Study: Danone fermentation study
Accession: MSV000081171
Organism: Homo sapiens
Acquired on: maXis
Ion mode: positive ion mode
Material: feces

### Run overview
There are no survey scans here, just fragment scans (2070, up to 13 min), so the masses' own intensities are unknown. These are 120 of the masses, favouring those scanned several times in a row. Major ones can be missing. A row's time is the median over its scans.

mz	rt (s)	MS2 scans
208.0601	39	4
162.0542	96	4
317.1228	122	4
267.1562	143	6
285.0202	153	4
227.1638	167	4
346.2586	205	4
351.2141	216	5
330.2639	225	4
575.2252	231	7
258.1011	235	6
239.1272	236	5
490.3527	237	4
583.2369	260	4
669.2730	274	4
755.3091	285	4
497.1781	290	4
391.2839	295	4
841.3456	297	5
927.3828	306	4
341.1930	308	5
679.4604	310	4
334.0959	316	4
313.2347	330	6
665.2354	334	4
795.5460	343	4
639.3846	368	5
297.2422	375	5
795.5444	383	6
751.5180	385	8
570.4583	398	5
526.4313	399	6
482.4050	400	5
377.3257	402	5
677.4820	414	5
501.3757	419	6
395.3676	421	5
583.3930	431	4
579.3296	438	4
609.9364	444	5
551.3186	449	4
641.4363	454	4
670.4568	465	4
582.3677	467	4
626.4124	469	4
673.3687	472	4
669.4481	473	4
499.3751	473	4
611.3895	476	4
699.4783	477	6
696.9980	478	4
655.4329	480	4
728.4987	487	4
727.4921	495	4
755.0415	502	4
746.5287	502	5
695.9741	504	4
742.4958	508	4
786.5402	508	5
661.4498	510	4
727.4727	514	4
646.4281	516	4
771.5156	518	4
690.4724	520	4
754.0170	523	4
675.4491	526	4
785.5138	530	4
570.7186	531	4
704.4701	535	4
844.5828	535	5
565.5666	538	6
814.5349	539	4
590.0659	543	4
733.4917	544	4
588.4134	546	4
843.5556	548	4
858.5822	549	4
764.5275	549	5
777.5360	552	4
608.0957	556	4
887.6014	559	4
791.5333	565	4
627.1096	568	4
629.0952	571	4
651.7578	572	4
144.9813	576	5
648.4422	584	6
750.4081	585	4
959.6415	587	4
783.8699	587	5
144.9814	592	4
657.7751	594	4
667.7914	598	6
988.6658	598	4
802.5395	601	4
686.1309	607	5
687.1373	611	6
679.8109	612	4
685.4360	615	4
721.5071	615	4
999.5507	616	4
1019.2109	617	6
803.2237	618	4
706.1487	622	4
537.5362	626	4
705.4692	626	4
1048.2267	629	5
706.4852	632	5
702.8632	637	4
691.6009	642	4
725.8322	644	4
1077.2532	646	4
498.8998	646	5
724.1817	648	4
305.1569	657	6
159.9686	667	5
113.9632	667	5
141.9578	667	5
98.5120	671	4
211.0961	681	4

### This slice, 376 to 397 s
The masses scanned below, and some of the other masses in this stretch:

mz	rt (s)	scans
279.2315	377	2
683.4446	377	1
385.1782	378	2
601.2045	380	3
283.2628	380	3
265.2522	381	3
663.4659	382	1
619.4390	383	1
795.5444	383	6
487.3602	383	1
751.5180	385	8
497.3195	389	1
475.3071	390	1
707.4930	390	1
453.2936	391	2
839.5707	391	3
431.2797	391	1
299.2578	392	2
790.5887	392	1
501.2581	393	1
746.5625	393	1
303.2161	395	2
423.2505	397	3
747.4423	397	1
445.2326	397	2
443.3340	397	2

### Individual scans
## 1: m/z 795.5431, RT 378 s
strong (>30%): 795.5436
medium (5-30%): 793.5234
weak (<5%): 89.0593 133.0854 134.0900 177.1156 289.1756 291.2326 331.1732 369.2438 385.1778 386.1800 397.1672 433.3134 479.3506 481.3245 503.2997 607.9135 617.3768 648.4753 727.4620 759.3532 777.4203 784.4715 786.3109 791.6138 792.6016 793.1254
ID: Best ion formula, uncertain: C39H80NaO14+. Another ion of the same compound would help confirm this.

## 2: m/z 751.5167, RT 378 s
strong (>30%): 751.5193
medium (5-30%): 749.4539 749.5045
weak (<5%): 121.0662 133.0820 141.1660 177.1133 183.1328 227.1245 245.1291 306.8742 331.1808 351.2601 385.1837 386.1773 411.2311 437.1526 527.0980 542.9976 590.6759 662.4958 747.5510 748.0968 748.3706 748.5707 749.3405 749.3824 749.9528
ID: Best ion formula, uncertain: C37H76NaO13+. Another ion of the same compound would help confirm this.

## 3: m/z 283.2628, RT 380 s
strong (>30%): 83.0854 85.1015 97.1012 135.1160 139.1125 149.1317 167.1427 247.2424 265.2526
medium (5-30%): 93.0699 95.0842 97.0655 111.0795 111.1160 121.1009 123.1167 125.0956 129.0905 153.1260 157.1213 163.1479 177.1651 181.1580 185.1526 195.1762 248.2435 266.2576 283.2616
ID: Composition C18H35O2+; not identified further. (p = 1.00).
Annotated peaks:
283.2616 = C18H35O2+ precursor
265.2526 = C18H33O+
247.2424 = C18H31+
185.1526 = C11H21O2+
181.1580 = C12H21O+
167.1427 = C11H19O+
157.1213 = C9H17O2+
149.1317 = C11H17+
139.1125 = C9H15O+
135.1160 = C10H15+
129.0905 = C7H13O2+
125.0956 = C8H13O+
123.1167 = C9H15+
121.1009 = C9H13+
111.1160 = C8H15+
111.0795 = C7H11O+
97.1012 = C7H13+
97.0655 = C6H9O+
93.0699 = C7H9+
85.1015 = C6H13+
83.0854 = C6H11+

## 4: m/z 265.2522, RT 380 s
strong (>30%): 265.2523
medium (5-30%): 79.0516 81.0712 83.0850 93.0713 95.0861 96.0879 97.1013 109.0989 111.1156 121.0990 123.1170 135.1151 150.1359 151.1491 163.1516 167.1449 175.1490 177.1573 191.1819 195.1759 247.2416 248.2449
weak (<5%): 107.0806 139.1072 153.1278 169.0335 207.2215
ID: Composition C18H33O+; not identified further. This scan alone may not settle the call.

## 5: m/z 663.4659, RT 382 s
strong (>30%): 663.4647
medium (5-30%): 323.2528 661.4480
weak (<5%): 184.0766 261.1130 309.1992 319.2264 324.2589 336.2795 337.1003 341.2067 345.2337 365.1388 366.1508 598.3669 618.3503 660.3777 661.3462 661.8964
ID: Best ion formula, uncertain: C33H68NaO11+. Another ion of the same compound would help confirm this.

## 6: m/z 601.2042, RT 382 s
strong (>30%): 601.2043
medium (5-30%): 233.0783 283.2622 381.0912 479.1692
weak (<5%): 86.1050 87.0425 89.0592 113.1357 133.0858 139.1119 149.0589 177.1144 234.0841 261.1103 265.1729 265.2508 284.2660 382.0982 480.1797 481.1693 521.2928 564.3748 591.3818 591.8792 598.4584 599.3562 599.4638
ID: Best ion formula, uncertain: C32H34NaO10+. This scan alone may not settle the call.

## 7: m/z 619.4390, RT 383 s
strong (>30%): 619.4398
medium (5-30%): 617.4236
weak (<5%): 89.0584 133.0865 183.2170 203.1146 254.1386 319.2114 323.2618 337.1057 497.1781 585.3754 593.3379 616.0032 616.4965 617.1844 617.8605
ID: Best ion formula, uncertain: C31H64NaO10+. Another ion of the same compound would help confirm this.

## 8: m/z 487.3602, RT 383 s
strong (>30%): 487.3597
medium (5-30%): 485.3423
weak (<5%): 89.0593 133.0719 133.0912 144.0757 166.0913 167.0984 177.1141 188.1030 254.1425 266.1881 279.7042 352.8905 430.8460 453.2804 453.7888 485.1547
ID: Best ion formula, uncertain: C25H52NaO7+. Another ion of the same compound would help confirm this.

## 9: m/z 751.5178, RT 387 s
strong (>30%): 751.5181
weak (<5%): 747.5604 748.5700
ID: Best ion formula, uncertain: C37H76NaO13+. Another ion of the same compound would help confirm this.

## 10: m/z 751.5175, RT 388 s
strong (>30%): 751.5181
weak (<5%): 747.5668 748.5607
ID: Best ion formula, uncertain: C37H76NaO13+. Another ion of the same compound would help confirm this.

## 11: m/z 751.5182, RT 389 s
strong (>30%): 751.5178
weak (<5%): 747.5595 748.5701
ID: Best ion formula, uncertain: C37H76NaO13+. Another ion of the same compound would help confirm this.

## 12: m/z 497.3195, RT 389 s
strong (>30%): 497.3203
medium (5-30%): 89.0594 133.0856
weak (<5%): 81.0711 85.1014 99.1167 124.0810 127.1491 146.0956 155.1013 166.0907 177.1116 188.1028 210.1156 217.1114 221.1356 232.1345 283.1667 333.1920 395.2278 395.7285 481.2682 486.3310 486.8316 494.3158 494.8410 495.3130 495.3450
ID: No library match. No formula scored well. Small ions: 146.0956 C10H12N+, 99.1167 C7H15+, 89.0594 C4H9O2+, 85.1014 C6H13+.

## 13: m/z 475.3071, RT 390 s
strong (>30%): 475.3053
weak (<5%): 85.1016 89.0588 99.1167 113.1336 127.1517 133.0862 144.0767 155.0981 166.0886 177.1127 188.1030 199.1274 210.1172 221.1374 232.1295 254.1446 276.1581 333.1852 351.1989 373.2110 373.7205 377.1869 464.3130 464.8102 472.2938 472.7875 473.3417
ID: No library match. No formula scored well. Small ions: 133.0862 C6H13O3+, 99.1167 C7H15+, 89.0588 C4H9O2+, 85.1016 C6H13+.

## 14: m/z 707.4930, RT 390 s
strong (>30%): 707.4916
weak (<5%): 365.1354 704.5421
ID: Best ion formula, uncertain: C35H72NaO12+. Another ion of the same compound would help confirm this.

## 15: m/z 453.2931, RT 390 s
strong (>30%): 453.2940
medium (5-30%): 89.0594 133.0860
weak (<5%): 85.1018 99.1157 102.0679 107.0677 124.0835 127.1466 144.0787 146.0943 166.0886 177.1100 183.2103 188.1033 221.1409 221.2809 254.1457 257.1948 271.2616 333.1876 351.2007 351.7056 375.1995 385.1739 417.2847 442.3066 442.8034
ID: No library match. No formula scored well. Small ions: 133.0860 C6H13O3+, 89.0594 C4H9O2+, 85.1018 C6H13+.

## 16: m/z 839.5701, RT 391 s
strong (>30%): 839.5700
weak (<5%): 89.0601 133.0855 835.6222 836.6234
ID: Best ion formula, uncertain: C41H84NaO15+. Another ion of the same compound would help confirm this.

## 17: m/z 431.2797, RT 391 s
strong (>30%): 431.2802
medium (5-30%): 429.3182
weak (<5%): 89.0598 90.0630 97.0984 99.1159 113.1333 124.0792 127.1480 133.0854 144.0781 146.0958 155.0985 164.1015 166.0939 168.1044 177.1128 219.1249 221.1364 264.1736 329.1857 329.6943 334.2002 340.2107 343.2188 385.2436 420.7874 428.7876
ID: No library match. No formula scored well. Small ions: 146.0958 C10H12N+, 99.1159 C7H15+, 89.0598 C4H9O2+.

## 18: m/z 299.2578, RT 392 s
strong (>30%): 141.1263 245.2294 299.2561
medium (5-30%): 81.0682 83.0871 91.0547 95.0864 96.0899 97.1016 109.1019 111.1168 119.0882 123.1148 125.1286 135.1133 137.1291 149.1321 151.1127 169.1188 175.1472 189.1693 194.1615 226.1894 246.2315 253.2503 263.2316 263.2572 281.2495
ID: Composition C18H35O3+; not identified further.

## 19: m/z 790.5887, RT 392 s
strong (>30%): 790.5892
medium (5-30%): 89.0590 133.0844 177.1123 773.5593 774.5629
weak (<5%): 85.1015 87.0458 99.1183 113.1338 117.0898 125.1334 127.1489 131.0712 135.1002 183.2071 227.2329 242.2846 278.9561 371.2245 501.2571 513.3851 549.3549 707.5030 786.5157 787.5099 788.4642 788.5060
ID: Best ion formula, uncertain: C39H84NO14+. This scan alone may not settle the call.

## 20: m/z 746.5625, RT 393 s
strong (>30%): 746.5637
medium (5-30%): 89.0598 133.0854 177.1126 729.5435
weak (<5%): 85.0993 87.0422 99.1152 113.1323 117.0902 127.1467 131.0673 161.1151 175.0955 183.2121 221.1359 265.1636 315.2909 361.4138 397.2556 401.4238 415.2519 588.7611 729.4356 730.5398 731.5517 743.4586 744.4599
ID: Ion C37H80NO13+, likely [M+NH4]+ of C37H76O13; structure open. (p = 0.94). Class: Organooxygen compounds.
Ranked candidates for C37H76O13 [M+NH4]+:
CCCCCCCCCCCCCOCCOCCOCCOCCOCCOCCOCCOCCOCCOCCOCCOCCO, p=34%
CC(C)CCCCCCCCCCOCCOCCOCCOCCOCCOCCOCCOCCOCCOCCOCCOCCO, p=6%
other, p=60%
Annotated peaks:
746.5637 = C37H80NO13+ precursor
415.2519 = C18H39O10+
397.2556 = C22H37O6+
265.1636 = C12H25O6+
177.1126 = C8H17O4+
175.0955 = C8H15O4+
133.0854 = C6H13O3+
117.0902 = C6H13O2+
113.1323 = C8H17+
89.0598 = C4H9O2+

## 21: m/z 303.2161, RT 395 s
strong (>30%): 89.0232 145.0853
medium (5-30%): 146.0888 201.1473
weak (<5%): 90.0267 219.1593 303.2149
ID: [M+H]+ of C16H30O5, probably dibutyl 2-butoxybutanedioate, CCCCOC(=O)CC(OCCCC)C(=O)OCCCC. (p = 0.72).
Ranked candidates for C16H30O5 [M+H]+:
dibutyl 2-butoxybutanedioate, CCCCOC(=O)CC(OCCCC)C(=O)OCCCC, p=72%
bis(2-methylpropyl) 2-(2-methylpropoxy)butanedioate, CC(C)COC(=O)CC(OCC(C)C)C(=O)OCC(C)C, p=3%
other, p=25%
Annotated peaks:
303.2149 = C16H31O5+ precursor
201.1473 = C11H21O3+
145.0853 = C7H13O3+
89.0232 = C3H5O3+

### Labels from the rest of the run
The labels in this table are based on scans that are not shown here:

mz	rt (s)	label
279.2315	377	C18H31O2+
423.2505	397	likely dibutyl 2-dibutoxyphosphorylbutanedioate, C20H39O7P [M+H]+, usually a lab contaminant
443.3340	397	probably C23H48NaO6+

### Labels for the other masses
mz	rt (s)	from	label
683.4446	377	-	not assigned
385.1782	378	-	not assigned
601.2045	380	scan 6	tentatively C32H34NaO10+
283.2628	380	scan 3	C18H35O2+
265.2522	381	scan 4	probably C18H33O+
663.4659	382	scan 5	tentatively C33H68NaO11+
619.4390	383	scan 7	tentatively C31H64NaO10+
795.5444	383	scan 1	tentatively C39H80NaO14+
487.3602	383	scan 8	tentatively C25H52NaO7+
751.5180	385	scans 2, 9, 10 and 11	tentatively C37H76NaO13+
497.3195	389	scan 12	not assigned
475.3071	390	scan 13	not assigned
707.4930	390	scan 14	tentatively C35H72NaO12+
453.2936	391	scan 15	not assigned
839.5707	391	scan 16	tentatively C41H84NaO15+
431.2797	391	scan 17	not assigned
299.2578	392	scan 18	probably C18H35O3+
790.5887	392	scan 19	tentatively C39H84NO14+, in a PEG-type series, so probably a contaminant
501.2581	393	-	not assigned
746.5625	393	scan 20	probably C37H76O13 [M+NH4]+, in a PEG-type series, so probably a contaminant
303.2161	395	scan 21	likely dibutyl 2-butoxybutanedioate, C16H30O5 [M+H]+, usually a lab contaminant
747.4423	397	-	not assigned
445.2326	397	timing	probably [M+Na]+ of the molecule that gives 423.2505 (likely dibutyl 2-dibutoxyphosphorylbutanedioate), usually a lab contaminant

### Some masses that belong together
- At 397 s, 2 masses probably come from one molecule, likely dibutyl 2-dibutoxyphosphorylbutanedioate (C20H39O7P), usually a lab contaminant: 423.2505 [M+H]+ and 445.2326 [M+Na]+.